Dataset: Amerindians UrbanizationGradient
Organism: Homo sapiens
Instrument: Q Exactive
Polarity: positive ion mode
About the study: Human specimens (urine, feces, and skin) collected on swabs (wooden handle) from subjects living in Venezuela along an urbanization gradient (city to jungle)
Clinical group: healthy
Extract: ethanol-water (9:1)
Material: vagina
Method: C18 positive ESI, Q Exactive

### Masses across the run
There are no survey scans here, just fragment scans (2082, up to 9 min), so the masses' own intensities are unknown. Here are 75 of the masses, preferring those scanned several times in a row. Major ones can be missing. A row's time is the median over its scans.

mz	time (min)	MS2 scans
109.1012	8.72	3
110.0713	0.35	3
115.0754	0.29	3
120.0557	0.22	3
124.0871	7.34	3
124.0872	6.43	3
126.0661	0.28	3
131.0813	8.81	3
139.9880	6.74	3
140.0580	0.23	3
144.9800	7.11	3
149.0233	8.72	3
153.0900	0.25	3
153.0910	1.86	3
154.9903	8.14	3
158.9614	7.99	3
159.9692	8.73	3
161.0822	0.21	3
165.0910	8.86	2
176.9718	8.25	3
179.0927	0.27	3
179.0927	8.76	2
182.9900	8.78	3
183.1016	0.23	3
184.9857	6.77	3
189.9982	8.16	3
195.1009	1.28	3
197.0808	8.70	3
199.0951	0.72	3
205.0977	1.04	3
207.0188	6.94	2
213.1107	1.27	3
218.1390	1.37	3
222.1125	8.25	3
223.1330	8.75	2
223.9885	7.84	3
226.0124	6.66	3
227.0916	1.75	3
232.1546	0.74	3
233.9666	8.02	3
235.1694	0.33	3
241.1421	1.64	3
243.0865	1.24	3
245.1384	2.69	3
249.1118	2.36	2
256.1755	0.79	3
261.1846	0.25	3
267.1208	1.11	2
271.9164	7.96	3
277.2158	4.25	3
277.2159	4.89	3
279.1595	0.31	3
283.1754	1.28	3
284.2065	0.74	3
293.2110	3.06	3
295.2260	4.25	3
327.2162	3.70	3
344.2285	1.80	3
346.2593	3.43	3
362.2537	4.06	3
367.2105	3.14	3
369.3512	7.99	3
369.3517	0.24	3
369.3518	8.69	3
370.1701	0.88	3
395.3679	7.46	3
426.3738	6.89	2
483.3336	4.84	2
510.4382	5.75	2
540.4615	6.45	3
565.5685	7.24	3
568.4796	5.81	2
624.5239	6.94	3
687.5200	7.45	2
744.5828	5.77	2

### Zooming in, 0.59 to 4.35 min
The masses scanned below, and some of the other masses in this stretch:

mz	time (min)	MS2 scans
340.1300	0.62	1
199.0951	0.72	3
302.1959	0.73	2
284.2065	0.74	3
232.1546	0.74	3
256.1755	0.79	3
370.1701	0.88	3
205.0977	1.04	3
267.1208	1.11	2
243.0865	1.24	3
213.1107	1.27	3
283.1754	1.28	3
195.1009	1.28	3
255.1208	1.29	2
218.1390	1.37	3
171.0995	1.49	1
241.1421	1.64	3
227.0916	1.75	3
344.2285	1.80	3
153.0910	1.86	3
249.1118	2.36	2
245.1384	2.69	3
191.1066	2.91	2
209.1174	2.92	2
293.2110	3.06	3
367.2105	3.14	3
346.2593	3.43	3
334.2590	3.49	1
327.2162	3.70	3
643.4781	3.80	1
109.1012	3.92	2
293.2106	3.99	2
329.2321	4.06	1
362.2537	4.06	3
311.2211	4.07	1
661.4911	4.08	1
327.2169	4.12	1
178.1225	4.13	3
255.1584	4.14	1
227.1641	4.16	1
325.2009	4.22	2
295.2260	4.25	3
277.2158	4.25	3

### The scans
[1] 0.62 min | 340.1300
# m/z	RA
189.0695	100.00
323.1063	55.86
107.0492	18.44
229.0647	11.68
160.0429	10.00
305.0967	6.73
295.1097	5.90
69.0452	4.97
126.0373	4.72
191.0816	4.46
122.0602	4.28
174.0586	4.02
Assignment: [M+H]+ of C15H21N3O4S, probably CC1(C)SC(CNC(=O)C(N)c2ccc(O)cc2)NC1C(=O)O. Likely class: Carboxylic acids and derivatives.
Possible structures for C15H21N3O4S [M+H]+ (probability):
- CC1(C)SC(CNC(=O)C(N)c2ccc(O)cc2)NC1C(=O)O 0.73
- none of these 0.27
Annotated peaks:
- 323.1063 C15H19N2O4S+ (loss of NH3)
- 305.0967 C15H17N2O3S+ (loss of H2O + NH3)
- 229.0647 C9H13N2O3S+ (loss of C6H9NO)
- 191.0816 C10H11N2O2+ (loss of C5H11NO2S)
- 189.0695 C7H13N2O2S+ (*NCC1NC(C(=O)O)C(C)(C)S1)
- 174.0586 C7H12NO2S+ (*CC1NC(C(=O)O)C(C)(C)S1)
- 160.0429 C6H10NO2S+ (*C1NC(C(=O)O)C(C)(C)S1)
- 126.0373 C6H8NS+
- 122.0602 C7H8NO+ (*C(N)c1ccc(O)cc1)
- 107.0492 C7H7O+
- 69.0452 C3H5N2+

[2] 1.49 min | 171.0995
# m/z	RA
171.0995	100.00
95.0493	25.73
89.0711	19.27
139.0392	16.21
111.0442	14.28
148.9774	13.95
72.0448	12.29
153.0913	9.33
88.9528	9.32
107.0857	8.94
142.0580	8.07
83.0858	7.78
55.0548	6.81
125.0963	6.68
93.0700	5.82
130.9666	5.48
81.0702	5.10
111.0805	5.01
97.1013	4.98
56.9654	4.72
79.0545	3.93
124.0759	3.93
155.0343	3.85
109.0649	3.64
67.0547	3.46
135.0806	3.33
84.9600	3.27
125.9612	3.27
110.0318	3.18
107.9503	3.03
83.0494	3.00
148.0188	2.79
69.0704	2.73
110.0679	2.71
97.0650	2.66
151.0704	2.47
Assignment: Small ions: 124.0759 C7H10NO+, 111.0442 C6H7O2+, 97.0650 C6H9O+, 95.0493 C6H7O+.

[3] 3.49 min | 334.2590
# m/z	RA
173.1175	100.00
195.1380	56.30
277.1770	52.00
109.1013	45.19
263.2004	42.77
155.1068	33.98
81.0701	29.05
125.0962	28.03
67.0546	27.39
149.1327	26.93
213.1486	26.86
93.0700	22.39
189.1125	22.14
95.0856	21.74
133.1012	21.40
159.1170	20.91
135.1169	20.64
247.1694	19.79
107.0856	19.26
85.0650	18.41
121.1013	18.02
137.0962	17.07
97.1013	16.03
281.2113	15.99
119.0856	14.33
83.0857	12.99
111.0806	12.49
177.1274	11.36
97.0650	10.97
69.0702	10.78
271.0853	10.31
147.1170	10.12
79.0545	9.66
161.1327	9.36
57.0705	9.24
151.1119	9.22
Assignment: A weak lead: FA 17:1;O3, C17H32O5, [M+NH4]+.
Annotated peaks:
- 281.2113 C17H29O3+ (loss of 2 H2O + NH3)
- 263.2004 C17H27O2+
- 189.1125 C9H17O4+ (loss of C8H19NO)
- 177.1274 C12H17O+
- 173.1175 C9H17O3+ (loss of C8H19NO2)
- 161.1327 C12H17+
- 159.1170 C12H15+
- 155.1068 C9H15O2+
- 151.1119 C10H15O+
- 149.1327 C11H17+
- 147.1170 C11H15+
- 137.0962 C9H13O+
- 135.1169 C10H15+
- 133.1012 C10H13+
- 125.0962 C8H13O+
- 119.0856 C9H11+
- 111.0806 C7H11O+
- 109.1013 C8H13+
- 107.0856 C8H11+
- 97.1013 C7H13+
- 97.0650 C6H9O+
- 95.0856 C7H11+
- 93.0700 C7H9+
- 85.0650 C5H9O+
- 83.0857 C6H11+
- 81.0701 C6H9+
- 79.0545 C6H7+
- 69.0702 C5H9+
- 67.0546 C5H7+
- 57.0705 C4H9+

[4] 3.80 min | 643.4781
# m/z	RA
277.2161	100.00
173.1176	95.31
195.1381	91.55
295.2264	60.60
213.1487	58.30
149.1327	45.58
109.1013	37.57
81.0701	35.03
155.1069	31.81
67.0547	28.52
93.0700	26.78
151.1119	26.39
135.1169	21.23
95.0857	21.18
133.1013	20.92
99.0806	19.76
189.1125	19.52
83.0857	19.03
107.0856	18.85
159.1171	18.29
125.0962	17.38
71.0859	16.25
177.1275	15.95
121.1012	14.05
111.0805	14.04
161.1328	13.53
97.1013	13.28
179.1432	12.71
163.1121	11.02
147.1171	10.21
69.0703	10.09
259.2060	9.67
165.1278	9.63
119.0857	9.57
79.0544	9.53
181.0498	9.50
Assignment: Ion formula probably C36H67O9+. Another ion of the same compound would help confirm this.
Annotated peaks:
- 295.2264 C18H31O3+
- 277.2161 C18H29O2+
- 259.2060 C18H27O+
- 213.1487 C12H21O3+
- 195.1381 C12H19O2+
- 189.1125 C9H17O4+
- 181.0498 C9H9O4+
- 179.1432 C12H19O+
- 177.1275 C12H17O+
- 173.1176 C9H17O3+
- 165.1278 C11H17O+
- 163.1121 C11H15O+
- 161.1328 C12H17+
- 159.1171 C12H15+
- 155.1069 C9H15O2+
- 151.1119 C10H15O+
- 149.1327 C11H17+
- 147.1171 C11H15+
- 135.1169 C10H15+
- 133.1013 C10H13+
- 125.0962 C8H13O+
- 119.0857 C9H11+
- 111.0805 C7H11O+
- 109.1013 C8H13+
- 107.0856 C8H11+
- 99.0806 C6H11O+
- 97.1013 C7H13+
- 95.0857 C7H11+
- 93.0700 C7H9+
- 83.0857 C6H11+
- 81.0701 C6H9+
- 79.0544 C6H7+
- 71.0859 C5H11+
- 69.0703 C5H9+
- 67.0547 C5H7+

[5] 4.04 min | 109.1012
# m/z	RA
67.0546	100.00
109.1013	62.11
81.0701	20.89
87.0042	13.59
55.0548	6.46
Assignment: Ion formula C8H13+; adduct and structure open.
Annotated peaks:
- 109.1013 C8H13+ (precursor)
- 81.0701 C6H9+ (loss of C2H4)
- 67.0546 C5H7+ (loss of C3H6)
- 55.0548 C4H7+ (loss of C4H6)

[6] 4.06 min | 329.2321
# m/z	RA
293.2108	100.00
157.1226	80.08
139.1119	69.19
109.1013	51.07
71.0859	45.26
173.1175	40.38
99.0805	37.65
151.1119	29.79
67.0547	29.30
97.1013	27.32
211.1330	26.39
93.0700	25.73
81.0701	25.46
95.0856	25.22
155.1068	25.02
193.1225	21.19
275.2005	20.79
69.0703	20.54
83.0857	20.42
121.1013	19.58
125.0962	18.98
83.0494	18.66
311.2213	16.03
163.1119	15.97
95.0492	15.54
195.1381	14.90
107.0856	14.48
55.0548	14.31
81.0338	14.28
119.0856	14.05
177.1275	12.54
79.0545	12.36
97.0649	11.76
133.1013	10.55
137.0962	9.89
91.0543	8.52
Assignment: C18H33O5+; most likely C18H32O5 as [M+H]+. No structure assigned.
Annotated peaks:
- 311.2213 C18H31O4+ (loss of H2O)
- 293.2108 C18H29O3+ (loss of 2 H2O)
- 275.2005 C18H27O2+ (loss of 3 H2O)
- 211.1330 C12H19O3+ (loss of C6H14O2)
- 195.1381 C12H19O2+ (loss of C6H14O3)
- 177.1275 C12H17O+
- 173.1175 C9H17O3+ (loss of C9H16O2)
- 163.1119 C11H15O+
- 157.1226 C9H17O2+ (loss of C9H16O3)
- 155.1068 C9H15O2+ (loss of C9H18O3)
- 151.1119 C10H15O+ (loss of C8H18O4)
- 139.1119 C9H15O+ (loss of C9H18O4)
- 137.0962 C9H13O+ (loss of C9H20O4)
- 133.1013 C10H13+
- 125.0962 C8H13O+
- 119.0856 C9H11+
- 109.1013 C8H13+
- 107.0856 C8H11+
- 99.0805 C6H11O+
- 97.1013 C7H13+
- 97.0649 C6H9O+
- 95.0856 C7H11+
- 95.0492 C6H7O+
- 93.0700 C7H9+
- 91.0543 C7H7+
- 83.0857 C6H11+
- 83.0494 C5H7O+
- 81.0701 C6H9+
- 81.0338 C5H5O+
- 79.0545 C6H7+
- 71.0859 C5H11+
- 69.0703 C5H9+
- 67.0547 C5H7+
- 55.0548 C4H7+

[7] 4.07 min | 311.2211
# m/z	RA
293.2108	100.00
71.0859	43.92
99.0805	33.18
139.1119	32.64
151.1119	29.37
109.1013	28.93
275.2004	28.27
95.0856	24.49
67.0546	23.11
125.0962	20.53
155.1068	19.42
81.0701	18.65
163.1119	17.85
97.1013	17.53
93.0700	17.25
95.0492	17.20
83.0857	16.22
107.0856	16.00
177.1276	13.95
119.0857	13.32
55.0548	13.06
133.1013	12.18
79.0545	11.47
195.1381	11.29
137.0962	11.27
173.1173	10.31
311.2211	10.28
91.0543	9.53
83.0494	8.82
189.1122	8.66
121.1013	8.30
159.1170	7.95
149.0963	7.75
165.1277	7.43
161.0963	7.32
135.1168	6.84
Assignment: Elutes with scan 6, and the two masses fit one molecule, C18H32O5, as [M+H]+ there and [M+H-H2O]+ here. So this ion is probably C18H31O4+.
Annotated peaks:
- 311.2211 C18H31O4+ (precursor)
- 293.2108 C18H29O3+ (loss of H2O)
- 275.2004 C18H27O2+ (loss of 2 H2O)
- 195.1381 C12H19O2+ (loss of C6H12O2)
- 189.1122 C9H17O4+ (loss of C9H14)
- 177.1276 C12H17O+ (loss of C6H14O3)
- 173.1173 C9H17O3+ (loss of C9H14O)
- 165.1277 C11H17O+ (loss of C7H14O3)
- 163.1119 C11H15O+ (loss of C7H16O3)
- 161.0963 C11H13O+
- 159.1170 C12H15+
- 155.1068 C9H15O2+ (loss of C9H16O2)
- 151.1119 C10H15O+ (loss of C8H16O3)
- 149.0963 C10H13O+ (loss of C8H18O3)
- 139.1119 C9H15O+ (loss of C9H16O3)
- 137.0962 C9H13O+ (loss of C9H18O3)
- 135.1168 C10H15+ (loss of C8H16O4)
- 133.1013 C10H13+ (loss of C8H18O4)
- 125.0962 C8H13O+ (loss of C10H18O3)
- 119.0857 C9H11+ (loss of C9H20O4)
- 109.1013 C8H13+
- 107.0856 C8H11+
- 99.0805 C6H11O+
- 97.1013 C7H13+
- 95.0856 C7H11+
- 95.0492 C6H7O+
- 93.0700 C7H9+
- 91.0543 C7H7+
- 83.0857 C6H11+
- 83.0494 C5H7O+
- 81.0701 C6H9+
- 79.0545 C6H7+
- 71.0859 C5H11+
- 67.0546 C5H7+
- 55.0548 C4H7+

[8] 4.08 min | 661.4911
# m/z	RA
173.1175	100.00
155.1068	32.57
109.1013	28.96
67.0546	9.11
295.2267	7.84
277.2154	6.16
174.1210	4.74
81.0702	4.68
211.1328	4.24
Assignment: Ion formula C36H69O10+; adduct and structure open.
Annotated peaks:
- 295.2267 C18H31O3+
- 277.2154 C18H29O2+
- 211.1328 C12H19O3+
- 173.1175 C9H17O3+
- 155.1068 C9H15O2+
- 109.1013 C8H13+
- 81.0702 C6H9+
- 67.0546 C5H7+

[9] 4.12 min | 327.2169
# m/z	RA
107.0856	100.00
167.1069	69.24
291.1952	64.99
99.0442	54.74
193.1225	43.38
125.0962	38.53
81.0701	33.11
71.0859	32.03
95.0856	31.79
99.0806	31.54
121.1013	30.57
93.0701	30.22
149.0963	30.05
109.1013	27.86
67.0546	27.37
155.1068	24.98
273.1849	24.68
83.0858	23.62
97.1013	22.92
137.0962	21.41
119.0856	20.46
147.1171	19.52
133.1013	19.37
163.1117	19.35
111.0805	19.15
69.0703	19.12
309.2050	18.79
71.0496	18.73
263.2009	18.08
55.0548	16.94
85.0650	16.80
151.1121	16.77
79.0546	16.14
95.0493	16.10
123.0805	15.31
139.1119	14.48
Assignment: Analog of FA 18:3;O; mass difference +31.9898, +O2. So [M+H]+ of C18H30O5. The link is tentative.
Annotated peaks:
- 309.2050 C18H29O4+ (loss of H2O)
- 193.1225 C12H17O2+ (loss of C6H14O3)
- 167.1069 C10H15O2+ (loss of C8H16O3)
- 163.1117 C11H15O+ (loss of C7H16O4)
- 155.1068 C9H15O2+ (loss of C9H16O3)
- 151.1121 C10H15O+ (loss of C8H16O4)
- 147.1171 C11H15+ (loss of C7H16O5)
- 137.0962 C9H13O+ (loss of C9H18O4)
- 133.1013 C10H13+ (loss of C8H18O5)
- 125.0962 C8H13O+
- 123.0805 C8H11O+
- 119.0856 C9H11+
- 109.1013 C8H13+
- 107.0856 C8H11+
- 99.0806 C6H11O+
- 99.0442 C5H7O2+
- 97.1013 C7H13+
- 95.0856 C7H11+
- 95.0493 C6H7O+
- 93.0701 C7H9+
- 83.0858 C6H11+
- 81.0701 C6H9+
- 79.0546 C6H7+
- 71.0859 C5H11+
- 71.0496 C4H7O+
- 69.0703 C5H9+
- 67.0546 C5H7+
- 55.0548 C4H7+

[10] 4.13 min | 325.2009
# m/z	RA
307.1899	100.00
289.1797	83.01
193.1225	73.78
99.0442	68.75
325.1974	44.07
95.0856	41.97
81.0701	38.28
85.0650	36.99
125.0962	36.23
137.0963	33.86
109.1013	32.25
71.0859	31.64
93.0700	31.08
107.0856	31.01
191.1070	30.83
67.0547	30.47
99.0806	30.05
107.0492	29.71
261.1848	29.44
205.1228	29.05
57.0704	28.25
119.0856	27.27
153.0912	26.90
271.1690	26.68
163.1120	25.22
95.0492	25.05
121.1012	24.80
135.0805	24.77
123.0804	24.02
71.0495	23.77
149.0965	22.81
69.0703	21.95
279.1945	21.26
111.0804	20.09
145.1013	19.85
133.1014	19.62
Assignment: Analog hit: FA 18:2;O3 | [M+H-2H2O]+ | delta +31.9898 | +O2. That gives C18H29O5+. The formula is firmer than the structure.
Annotated peaks:
- 325.1974 C18H29O5+ (precursor)
- 307.1899 C18H27O4+ (loss of H2O)
- 289.1797 C18H25O3+ (loss of 2 H2O)
- 279.1945 C17H27O3+ (loss of CH2O2)
- 271.1690 C18H23O2+ (loss of 3 H2O)
- 261.1848 C17H25O2+ (loss of CH2O2 + H2O)
- 205.1228 C13H17O2+ (loss of C5H12O3)
- 193.1225 C12H17O2+ (loss of C6H12O3)
- 191.1070 C12H15O2+ (loss of C6H14O3)
- 163.1120 C11H15O+ (loss of C7H14O4)
- 153.0912 C9H13O2+ (loss of C9H16O3)
- 149.0965 C10H13O+ (loss of C8H16O4)
- 145.1013 C11H13+ (loss of C7H16O5)
- 137.0963 C9H13O+ (loss of C9H16O4)
- 135.0805 C9H11O+ (loss of C9H18O4)
- 133.1014 C10H13+ (loss of C8H16O5)
- 125.0962 C8H13O+
- 123.0804 C8H11O+
- 119.0856 C9H11+
- 109.1013 C8H13+
- 107.0856 C8H11+
- 107.0492 C7H7O+
- 99.0442 C5H7O2+
- 95.0856 C7H11+
- 95.0492 C6H7O+
- 93.0700 C7H9+
- 81.0701 C6H9+
- 69.0703 C5H9+
- 67.0547 C5H7+

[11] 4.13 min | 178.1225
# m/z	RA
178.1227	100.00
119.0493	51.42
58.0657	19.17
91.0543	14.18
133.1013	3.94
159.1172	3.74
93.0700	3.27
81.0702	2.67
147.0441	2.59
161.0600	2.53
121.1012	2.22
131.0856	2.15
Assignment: Ion formula C11H16NO+; adduct and structure open.
Possible structures for C11H16NO [M]+ (probability):
- (2-formylphenyl)methyl-trimethylazanium, C[N+](C)(C)Cc1ccccc1C=O 0.16
- trimethyl(phenacyl)azanium, C[N+](C)(C)CC(=O)c1ccccc1 0.09
- (3-formylphenyl)methyl-trimethylazanium, C[N+](C)(C)Cc1cccc(C=O)c1 0.06
- none of these 0.69
Annotated peaks:
- 178.1227 C11H16NO+ (precursor)
- 133.1013 C10H13+ (loss of CH3NO)
- 131.0856 C10H11+ (loss of CH5NO)
- 119.0493 C8H7O+ (loss of C3H9N)
- 93.0700 C7H9+ (loss of C4H7NO)
- 91.0543 C7H7+ (loss of C4H9NO)
- 81.0702 C6H9+ (loss of C5H7NO)
- 58.0657 C3H8N+ (loss of C8H8O)

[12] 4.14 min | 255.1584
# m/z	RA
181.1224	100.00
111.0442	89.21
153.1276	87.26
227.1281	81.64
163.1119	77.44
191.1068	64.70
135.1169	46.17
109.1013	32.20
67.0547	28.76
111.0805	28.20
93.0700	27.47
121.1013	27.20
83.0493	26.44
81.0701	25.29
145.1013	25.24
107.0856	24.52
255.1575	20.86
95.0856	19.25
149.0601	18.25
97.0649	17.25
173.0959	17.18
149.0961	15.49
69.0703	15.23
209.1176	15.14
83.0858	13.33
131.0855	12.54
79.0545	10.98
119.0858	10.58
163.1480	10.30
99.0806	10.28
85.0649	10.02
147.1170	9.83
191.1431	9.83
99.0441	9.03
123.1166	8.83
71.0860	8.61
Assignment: Ion formula C14H23O4+; adduct and structure open.
Annotated peaks:
- 255.1575 C14H23O4+ (precursor)
- 227.1281 C12H19O4+ (loss of C2H4)
- 209.1176 C12H17O3+ (loss of C2H6O)
- 191.1431 C13H19O+ (loss of CH2O2 + H2O)
- 191.1068 C12H15O2+
- 181.1224 C11H17O2+ (loss of C3H6O2)
- 173.0959 C12H13O+
- 163.1480 C12H19+ (loss of C2H4O4)
- 163.1119 C11H15O+ (loss of C3H8O3)
- 153.1276 C10H17O+ (loss of C4H6O3)
- 149.0961 C10H13O+ (loss of C4H10O3)
- 147.1170 C11H15+ (loss of C3H8O4)
- 145.1013 C11H13+
- 135.1169 C10H15+ (loss of C4H8O4)
- 131.0855 C10H11+
- 123.1166 C9H15+ (loss of C5H8O4)
- 119.0858 C9H11+ (loss of C5H12O4)
- 111.0805 C7H11O+ (loss of C7H12O3)
- 111.0442 C6H7O2+ (loss of C8H16O2)
- 109.1013 C8H13+ (loss of C6H10O4)
- 107.0856 C8H11+ (loss of C6H12O4)
- 99.0806 C6H11O+ (loss of C8H12O3)
- 99.0441 C5H7O2+ (loss of C9H16O2)
- 97.0649 C6H9O+ (loss of C8H14O3)
- 95.0856 C7H11+ (loss of C7H12O4)
- 93.0700 C7H9+ (loss of C7H14O4)
- 85.0649 C5H9O+ (loss of C9H14O3)
- 83.0858 C6H11+ (loss of C8H12O4)
- 83.0493 C5H7O+ (loss of C9H16O3)
- 81.0701 C6H9+ (loss of C8H14O4)
- 79.0545 C6H7+ (loss of C8H16O4)
- 71.0860 C5H11+ (loss of C9H12O4)
- 69.0703 C5H9+ (loss of C9H14O4)
- 67.0547 C5H7+ (loss of C9H16O4)

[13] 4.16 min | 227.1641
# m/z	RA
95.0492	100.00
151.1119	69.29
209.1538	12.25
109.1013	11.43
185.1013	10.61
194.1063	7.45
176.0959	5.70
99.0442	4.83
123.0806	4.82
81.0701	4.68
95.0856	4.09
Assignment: C13H23O3+; most likely C13H22O3 as [M+H]+. No structure assigned.
Annotated peaks:
- 209.1538 C13H21O2+ (loss of H2O)
- 151.1119 C10H15O+ (loss of C3H8O2)
- 123.0806 C8H11O+ (loss of C5H12O2)
- 109.1013 C8H13+ (loss of C5H10O3)
- 99.0442 C5H7O2+ (loss of C8H16O)
- 95.0856 C7H11+ (loss of C6H12O3)
- 95.0492 C6H7O+ (loss of C7H16O2)
- 81.0701 C6H9+ (loss of C7H14O3)

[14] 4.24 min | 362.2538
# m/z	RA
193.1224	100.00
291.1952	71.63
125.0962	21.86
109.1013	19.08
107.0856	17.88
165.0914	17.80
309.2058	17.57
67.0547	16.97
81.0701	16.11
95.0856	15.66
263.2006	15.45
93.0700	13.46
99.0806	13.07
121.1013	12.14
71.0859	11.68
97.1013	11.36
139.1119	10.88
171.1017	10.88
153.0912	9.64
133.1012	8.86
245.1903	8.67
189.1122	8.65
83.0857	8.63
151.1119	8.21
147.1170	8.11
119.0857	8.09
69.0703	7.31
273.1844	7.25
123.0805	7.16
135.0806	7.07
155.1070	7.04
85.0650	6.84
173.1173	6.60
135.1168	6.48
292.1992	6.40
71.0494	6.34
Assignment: C18H36NO6+; most likely C18H32O6 as [M+NH4]+. No structure assigned.
Annotated peaks:
- 309.2058 C18H29O4+ (loss of 2 H2O + NH3)
- 291.1952 C18H27O3+
- 273.1844 C18H25O2+
- 263.2006 C17H27O2+
- 245.1903 C17H25O+
- 193.1224 C12H17O2+
- 189.1122 C9H17O4+ (loss of C9H19NO2)
- 173.1173 C9H17O3+ (loss of C9H19NO3)
- 171.1017 C9H15O3+ (loss of C9H21NO3)
- 165.0914 C10H13O2+
- 155.1070 C9H15O2+
- 153.0912 C9H13O2+
- 151.1119 C10H15O+
- 147.1170 C11H15+
- 139.1119 C9H15O+
- 135.1168 C10H15+
- 135.0806 C9H11O+
- 133.1012 C10H13+
- 125.0962 C8H13O+
- 123.0805 C8H11O+
- 119.0857 C9H11+
- 109.1013 C8H13+
- 107.0856 C8H11+
- 99.0806 C6H11O+
- 97.1013 C7H13+
- 95.0856 C7H11+
- 93.0700 C7H9+
- 85.0650 C5H9O+
- 83.0857 C6H11+
- 81.0701 C6H9+
- 71.0859 C5H11+
- 71.0494 C4H7O+
- 69.0703 C5H9+
- 67.0547 C5H7+

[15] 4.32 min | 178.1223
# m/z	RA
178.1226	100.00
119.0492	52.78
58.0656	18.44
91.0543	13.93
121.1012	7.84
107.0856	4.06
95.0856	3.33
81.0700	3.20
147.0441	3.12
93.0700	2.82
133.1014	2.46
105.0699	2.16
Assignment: Ion formula C11H16NO+; adduct and structure open.
Possible structures for C11H16NO [M]+ (probability):
- (2-formylphenyl)methyl-trimethylazanium, C[N+](C)(C)Cc1ccccc1C=O 0.16
- trimethyl(phenacyl)azanium, C[N+](C)(C)CC(=O)c1ccccc1 0.09
- (3-formylphenyl)methyl-trimethylazanium, C[N+](C)(C)Cc1cccc(C=O)c1 0.06
- none of these 0.69
Annotated peaks:
- 178.1226 C11H16NO+ (precursor)
- 133.1014 C10H13+ (loss of CH3NO)
- 119.0492 C8H7O+ (loss of C3H9N)
- 107.0856 C8H11+ (loss of C3H5NO)
- 105.0699 C8H9+ (loss of C3H7NO)
- 95.0856 C7H11+ (loss of C4H5NO)
- 93.0700 C7H9+ (loss of C4H7NO)
- 91.0543 C7H7+ (loss of C4H9NO)
- 81.0700 C6H9+ (loss of C5H7NO)
- 58.0656 C3H8N+ (loss of C8H8O)

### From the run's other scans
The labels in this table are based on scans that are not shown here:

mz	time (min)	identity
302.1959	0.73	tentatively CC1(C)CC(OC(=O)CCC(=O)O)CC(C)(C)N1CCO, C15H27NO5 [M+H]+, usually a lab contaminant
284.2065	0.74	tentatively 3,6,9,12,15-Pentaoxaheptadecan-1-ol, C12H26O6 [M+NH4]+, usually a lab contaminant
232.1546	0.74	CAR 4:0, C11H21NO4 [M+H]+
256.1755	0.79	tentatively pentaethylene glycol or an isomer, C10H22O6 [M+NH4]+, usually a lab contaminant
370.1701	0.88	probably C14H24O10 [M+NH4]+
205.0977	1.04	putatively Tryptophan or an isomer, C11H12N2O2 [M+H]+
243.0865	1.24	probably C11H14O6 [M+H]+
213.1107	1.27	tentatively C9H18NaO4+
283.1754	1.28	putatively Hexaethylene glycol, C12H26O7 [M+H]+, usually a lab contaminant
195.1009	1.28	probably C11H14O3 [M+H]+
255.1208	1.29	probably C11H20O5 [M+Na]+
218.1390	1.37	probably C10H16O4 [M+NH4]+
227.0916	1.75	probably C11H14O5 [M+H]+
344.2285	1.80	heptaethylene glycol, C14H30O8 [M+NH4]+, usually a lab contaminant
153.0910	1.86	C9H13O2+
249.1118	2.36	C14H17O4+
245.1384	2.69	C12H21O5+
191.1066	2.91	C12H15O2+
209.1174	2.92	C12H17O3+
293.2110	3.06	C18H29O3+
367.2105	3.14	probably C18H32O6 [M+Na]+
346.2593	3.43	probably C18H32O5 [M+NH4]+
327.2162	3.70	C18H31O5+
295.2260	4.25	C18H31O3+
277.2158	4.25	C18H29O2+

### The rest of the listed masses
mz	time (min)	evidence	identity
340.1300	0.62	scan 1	likely CC1(C)SC(CNC(=O)C(N)c2ccc(O)cc2)NC1C(=O)O, C15H21N3O4S [M+H]+
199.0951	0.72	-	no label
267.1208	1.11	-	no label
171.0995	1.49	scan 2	no label
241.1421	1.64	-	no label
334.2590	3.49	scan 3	tentatively FA 17:1;O3, C17H32O5 [M+NH4]+
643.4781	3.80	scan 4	tentatively C36H67O9+
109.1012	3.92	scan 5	C8H13+
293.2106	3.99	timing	probably [M+H-2H2O]+ of the molecule that gives 329.2321 (C18H32O5)
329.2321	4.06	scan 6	probably C18H32O5 [M+H]+
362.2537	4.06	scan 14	probably C18H32O6 [M+NH4]+
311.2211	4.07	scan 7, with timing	probably [M+H-H2O]+ of the molecule that gives 329.2321 (C18H32O5)
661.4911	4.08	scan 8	C36H69O10+
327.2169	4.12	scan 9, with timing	probably [M+H-H2O]+ of the molecule that gives 362.2537 (C18H32O6)
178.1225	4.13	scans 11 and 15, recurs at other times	C11H16NO+ (perhaps background, or a peak's tail)
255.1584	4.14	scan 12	C14H23O4+
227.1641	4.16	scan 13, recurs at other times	probably C13H22O3 [M+H]+ (perhaps background, or a peak's tail)
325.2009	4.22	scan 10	C18H29O5+

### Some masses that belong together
- At 4.06 min, 3 masses probably come from one molecule, C18H32O5: 329.2321 [M+H]+, 311.2211 [M+H-H2O]+ and 293.2106 [M+H-2H2O]+.
- At 4.06 min, 2 masses probably come from one molecule, C18H32O6: 362.2537 [M+NH4]+ and 327.2169 [M+H-H2O]+.